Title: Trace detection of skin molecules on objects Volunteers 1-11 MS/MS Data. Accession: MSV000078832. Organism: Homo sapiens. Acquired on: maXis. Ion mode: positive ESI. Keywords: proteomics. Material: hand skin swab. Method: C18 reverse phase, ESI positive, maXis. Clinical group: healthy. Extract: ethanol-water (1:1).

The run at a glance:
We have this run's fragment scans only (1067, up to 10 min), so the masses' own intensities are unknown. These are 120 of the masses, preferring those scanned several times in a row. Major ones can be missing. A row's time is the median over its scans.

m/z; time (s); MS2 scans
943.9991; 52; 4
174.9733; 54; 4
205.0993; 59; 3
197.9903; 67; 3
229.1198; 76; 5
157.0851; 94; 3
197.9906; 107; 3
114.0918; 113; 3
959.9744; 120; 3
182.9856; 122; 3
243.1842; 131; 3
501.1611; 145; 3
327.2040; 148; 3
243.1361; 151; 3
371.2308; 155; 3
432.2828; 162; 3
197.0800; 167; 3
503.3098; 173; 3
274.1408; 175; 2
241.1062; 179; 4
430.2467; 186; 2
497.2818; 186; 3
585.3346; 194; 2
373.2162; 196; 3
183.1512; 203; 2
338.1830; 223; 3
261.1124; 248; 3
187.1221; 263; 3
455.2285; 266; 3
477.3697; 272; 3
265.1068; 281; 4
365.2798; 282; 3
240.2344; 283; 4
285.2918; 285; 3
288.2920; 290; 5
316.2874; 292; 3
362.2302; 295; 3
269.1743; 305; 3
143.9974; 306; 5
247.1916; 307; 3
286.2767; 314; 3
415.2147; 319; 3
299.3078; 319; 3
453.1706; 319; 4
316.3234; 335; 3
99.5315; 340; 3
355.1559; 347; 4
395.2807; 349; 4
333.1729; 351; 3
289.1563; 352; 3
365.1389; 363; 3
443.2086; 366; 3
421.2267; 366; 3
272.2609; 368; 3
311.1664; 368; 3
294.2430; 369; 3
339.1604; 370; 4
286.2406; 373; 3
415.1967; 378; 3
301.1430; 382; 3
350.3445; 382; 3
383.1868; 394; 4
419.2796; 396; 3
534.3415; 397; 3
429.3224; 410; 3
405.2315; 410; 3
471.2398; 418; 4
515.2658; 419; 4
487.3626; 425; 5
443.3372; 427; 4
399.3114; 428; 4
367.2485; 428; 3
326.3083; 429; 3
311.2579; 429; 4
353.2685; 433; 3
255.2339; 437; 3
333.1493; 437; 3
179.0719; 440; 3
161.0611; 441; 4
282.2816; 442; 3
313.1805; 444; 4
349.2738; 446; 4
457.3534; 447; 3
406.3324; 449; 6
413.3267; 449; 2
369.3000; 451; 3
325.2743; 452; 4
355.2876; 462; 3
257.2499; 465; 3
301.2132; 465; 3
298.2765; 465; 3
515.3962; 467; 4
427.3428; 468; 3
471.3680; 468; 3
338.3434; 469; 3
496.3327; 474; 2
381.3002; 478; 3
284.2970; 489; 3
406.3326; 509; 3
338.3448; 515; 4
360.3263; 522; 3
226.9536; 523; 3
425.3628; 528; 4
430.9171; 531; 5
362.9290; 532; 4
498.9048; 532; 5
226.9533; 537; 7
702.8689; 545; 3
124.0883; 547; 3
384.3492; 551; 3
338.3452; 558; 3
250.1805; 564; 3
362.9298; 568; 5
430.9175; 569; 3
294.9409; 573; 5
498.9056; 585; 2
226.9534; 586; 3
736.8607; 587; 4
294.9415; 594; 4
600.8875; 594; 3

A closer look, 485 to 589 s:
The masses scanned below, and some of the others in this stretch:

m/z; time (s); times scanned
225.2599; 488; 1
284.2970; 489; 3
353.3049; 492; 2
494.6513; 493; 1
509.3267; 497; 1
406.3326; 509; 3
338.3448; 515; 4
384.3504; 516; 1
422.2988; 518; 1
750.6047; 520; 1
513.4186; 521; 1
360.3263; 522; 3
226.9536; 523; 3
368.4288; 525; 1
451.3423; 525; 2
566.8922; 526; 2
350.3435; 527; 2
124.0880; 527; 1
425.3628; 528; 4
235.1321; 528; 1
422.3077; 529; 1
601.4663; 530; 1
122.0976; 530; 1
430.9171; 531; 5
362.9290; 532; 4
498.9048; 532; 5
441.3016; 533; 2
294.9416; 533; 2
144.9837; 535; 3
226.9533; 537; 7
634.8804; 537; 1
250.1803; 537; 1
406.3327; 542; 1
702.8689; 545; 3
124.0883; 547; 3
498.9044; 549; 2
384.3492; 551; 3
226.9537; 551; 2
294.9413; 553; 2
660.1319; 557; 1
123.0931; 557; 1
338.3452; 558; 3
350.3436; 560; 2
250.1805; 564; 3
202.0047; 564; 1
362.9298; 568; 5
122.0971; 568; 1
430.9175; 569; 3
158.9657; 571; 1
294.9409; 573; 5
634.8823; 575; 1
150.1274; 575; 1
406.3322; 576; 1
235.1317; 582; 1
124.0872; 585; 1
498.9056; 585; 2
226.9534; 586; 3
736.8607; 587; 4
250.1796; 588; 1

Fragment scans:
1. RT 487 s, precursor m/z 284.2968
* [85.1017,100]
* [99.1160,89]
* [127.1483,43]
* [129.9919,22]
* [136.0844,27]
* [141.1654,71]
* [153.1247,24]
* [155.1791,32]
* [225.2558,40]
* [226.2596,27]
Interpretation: By mass alone: 127.1483 C9H19+, 85.1017 C6H13+.

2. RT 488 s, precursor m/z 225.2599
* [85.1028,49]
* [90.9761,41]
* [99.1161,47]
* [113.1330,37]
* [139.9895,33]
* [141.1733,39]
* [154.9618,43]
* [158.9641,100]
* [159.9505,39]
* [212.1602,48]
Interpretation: Ion formula probably C16H33+. Some main peaks are unassigned, so the spectrum may be mixed.

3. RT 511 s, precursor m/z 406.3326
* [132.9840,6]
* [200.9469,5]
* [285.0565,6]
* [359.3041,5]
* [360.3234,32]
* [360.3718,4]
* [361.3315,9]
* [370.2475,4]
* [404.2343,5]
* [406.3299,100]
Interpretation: The ion is C23H45NNaO3+. This ion alone may not settle the call. (p = 0.96).
Annotated peaks:
- 360.3234 = C22H43NNaO+ (loss of CH2O2)
- 406.3299 = precursor

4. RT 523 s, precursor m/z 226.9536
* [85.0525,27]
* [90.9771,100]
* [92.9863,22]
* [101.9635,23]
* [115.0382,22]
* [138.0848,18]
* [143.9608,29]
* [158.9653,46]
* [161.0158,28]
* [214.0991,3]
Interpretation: Likely salt cluster ion. A better scan would help confirm this. (p = 0.78)

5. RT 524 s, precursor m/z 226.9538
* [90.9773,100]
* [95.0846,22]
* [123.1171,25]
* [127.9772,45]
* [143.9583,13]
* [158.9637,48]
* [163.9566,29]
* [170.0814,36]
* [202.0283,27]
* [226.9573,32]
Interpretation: Likely salt cluster ion. A better scan would help confirm this. (p = 0.78)

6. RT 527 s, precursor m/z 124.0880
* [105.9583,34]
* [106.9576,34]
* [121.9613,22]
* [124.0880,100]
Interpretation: Ion formula probably C6H10N3+.

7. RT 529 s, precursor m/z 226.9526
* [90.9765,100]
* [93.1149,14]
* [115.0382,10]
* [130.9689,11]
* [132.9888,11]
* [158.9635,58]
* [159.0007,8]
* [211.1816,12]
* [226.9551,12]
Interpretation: Likely salt cluster ion. A better scan would help confirm this. (p = 0.95)

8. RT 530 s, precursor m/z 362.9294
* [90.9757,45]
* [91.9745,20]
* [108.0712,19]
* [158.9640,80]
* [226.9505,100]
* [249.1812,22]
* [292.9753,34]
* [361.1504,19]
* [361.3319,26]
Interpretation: Likely salt cluster ion. (p = 0.80)

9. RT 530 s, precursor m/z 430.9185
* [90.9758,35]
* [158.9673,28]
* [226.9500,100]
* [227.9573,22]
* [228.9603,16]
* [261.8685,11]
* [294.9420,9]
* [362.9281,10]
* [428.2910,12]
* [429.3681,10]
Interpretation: Likely inorganic or metal-containing ion. (p = 0.80)

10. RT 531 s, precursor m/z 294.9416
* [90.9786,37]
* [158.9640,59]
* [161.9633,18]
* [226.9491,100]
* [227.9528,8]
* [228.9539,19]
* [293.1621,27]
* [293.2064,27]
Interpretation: Likely salt cluster ion. (p = 0.97)

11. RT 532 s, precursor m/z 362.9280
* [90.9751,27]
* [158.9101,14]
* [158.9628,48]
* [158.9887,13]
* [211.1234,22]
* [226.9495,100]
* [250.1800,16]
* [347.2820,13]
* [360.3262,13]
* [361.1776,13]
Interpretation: Likely salt cluster ion. (p = 0.80)

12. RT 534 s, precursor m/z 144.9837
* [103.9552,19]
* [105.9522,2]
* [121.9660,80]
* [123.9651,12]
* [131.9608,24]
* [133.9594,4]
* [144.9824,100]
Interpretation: Likely inorganic or metal-containing ion. A better scan would help confirm this. (p = 0.72)

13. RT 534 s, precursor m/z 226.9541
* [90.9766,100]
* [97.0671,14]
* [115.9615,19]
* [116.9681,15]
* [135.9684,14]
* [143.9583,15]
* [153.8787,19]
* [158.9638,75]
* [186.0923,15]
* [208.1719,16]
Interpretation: Likely salt cluster ion. A better scan would help confirm this. (p = 0.95)

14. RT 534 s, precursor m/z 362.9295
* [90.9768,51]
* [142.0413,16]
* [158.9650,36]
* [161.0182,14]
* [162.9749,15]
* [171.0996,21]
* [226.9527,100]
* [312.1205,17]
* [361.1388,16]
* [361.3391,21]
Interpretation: Likely salt cluster ion. (p = 0.80)

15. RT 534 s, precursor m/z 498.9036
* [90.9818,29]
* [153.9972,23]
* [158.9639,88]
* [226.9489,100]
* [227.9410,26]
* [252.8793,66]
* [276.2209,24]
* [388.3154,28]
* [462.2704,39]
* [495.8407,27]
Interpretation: Likely salt cluster ion. A better scan would help confirm this. (p = 0.63)

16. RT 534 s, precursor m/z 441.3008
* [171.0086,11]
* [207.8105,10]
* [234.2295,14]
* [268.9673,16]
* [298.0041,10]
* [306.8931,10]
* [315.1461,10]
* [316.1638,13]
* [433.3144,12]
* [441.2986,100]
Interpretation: Ion formula probably C26H42NaO4+.

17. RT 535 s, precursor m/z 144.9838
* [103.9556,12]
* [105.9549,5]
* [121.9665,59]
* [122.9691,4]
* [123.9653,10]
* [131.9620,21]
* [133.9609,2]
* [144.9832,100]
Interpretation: Likely inorganic or metal-containing ion. A better scan would help confirm this. (p = 0.66)

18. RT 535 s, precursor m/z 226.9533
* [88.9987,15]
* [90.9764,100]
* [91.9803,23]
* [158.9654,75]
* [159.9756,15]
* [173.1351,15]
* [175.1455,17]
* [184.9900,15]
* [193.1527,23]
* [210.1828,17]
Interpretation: Likely salt cluster ion. A better scan would help confirm this. (p = 0.95)

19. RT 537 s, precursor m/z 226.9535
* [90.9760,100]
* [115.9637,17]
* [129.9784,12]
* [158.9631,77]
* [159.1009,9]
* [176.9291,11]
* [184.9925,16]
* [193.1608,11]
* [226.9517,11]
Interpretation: Likely salt cluster ion. A better scan would help confirm this. (p = 0.95)

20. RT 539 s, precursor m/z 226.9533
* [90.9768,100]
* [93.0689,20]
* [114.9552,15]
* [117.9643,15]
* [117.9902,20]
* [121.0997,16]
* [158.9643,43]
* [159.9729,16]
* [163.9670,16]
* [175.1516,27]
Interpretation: Likely salt cluster ion. A better scan would help confirm this. (p = 0.95)

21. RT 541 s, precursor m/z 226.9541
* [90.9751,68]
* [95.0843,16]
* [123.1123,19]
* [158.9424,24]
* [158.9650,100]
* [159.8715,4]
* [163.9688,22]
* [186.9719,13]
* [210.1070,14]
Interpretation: Likely salt cluster ion. A better scan would help confirm this. (p = 0.95)

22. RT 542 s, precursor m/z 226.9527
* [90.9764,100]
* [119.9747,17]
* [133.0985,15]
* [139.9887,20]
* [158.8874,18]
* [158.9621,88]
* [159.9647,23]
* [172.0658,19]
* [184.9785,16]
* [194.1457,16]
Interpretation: Likely salt cluster ion. (p = 0.80)

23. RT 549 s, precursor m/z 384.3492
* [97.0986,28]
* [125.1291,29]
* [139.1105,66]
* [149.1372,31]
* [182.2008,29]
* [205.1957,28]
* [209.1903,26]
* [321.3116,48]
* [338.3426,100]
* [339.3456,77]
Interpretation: Ion formula probably C23H46NO3+. Some main peaks are unassigned, so the spectrum may be mixed.

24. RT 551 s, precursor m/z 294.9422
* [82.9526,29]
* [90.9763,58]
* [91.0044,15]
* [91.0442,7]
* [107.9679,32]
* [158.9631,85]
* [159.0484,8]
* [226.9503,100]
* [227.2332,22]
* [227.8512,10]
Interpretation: Likely salt cluster ion. (p = 0.97)

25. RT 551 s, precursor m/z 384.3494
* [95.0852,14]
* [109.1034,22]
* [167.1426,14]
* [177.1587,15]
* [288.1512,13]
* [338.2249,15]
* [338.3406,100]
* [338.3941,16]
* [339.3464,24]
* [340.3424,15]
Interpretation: The ion is C23H46NO3+.

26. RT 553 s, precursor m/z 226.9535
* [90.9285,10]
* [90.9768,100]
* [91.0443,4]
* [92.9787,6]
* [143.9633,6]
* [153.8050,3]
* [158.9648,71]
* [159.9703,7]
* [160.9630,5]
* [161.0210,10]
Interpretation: Likely salt cluster ion. (p = 0.97)

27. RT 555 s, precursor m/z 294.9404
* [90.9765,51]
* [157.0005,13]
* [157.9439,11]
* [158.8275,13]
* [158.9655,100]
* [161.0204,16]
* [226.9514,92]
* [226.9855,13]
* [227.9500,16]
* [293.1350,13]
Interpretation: Likely salt cluster ion. (p = 0.80)

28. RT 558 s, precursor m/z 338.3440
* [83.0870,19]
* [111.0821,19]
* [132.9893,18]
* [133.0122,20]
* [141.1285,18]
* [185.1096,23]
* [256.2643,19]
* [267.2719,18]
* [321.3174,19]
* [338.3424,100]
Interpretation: Ion formula probably C22H44NO+. A better scan would help confirm this.

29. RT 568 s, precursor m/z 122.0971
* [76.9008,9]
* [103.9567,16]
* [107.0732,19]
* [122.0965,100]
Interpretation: C8H12N+; most likely C8H11N as [M+H]+. No structure assigned.

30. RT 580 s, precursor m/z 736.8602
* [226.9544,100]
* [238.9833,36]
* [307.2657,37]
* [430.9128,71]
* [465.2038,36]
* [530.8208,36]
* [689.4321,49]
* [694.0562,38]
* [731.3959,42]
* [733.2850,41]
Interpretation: Unknown.

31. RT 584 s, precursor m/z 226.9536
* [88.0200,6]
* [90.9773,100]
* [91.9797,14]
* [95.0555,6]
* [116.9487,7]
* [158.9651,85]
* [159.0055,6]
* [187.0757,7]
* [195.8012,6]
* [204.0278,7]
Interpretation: Likely salt cluster ion. (p = 0.80)

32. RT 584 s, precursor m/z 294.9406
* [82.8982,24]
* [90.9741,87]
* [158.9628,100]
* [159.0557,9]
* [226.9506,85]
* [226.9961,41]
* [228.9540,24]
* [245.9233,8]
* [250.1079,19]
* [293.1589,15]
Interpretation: Likely salt cluster ion. A better scan would help confirm this. (p = 0.94)

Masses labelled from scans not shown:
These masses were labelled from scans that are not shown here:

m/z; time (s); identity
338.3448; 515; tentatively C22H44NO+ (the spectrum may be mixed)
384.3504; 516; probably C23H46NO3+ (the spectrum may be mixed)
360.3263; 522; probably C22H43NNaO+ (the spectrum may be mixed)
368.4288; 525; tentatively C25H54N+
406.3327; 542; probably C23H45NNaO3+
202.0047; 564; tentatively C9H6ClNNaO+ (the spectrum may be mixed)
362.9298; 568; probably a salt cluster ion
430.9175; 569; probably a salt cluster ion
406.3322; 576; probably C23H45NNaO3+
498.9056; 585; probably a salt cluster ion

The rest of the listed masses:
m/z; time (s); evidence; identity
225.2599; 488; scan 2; tentatively C16H33+ (the spectrum may be mixed)
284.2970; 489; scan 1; not assigned
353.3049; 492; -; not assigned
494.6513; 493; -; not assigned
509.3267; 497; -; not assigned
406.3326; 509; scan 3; probably C23H45NNaO3+
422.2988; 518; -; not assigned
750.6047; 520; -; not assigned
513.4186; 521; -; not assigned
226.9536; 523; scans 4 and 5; probably a salt cluster ion
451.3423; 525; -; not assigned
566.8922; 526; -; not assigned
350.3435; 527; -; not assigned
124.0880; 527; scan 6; tentatively C6H10N3+
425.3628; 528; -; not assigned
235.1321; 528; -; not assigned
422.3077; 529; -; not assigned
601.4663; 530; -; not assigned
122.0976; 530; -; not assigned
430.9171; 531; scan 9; probably an inorganic or metal-containing ion
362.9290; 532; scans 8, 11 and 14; probably a salt cluster ion
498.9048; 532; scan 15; probably a salt cluster ion
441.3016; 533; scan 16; tentatively C26H42NaO4+
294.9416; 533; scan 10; probably a salt cluster ion
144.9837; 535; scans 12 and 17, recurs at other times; probably an inorganic or metal-containing ion (perhaps background, or a peak's tail)
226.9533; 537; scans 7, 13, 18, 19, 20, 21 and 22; probably a salt cluster ion
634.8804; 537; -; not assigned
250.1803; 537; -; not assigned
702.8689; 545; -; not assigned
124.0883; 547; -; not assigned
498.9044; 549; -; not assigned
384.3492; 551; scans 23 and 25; tentatively C23H46NO3+ (the spectrum may be mixed)
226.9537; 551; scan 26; probably a salt cluster ion
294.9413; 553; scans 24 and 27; probably a salt cluster ion
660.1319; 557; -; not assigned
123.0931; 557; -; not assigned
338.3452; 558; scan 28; tentatively C22H44NO+
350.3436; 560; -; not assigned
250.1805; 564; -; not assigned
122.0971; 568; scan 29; probably C8H11N [M+H]+
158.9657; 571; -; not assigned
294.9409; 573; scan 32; probably a salt cluster ion
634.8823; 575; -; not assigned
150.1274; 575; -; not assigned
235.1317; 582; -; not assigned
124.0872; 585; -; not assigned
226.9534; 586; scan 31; probably a salt cluster ion
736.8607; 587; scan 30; not assigned
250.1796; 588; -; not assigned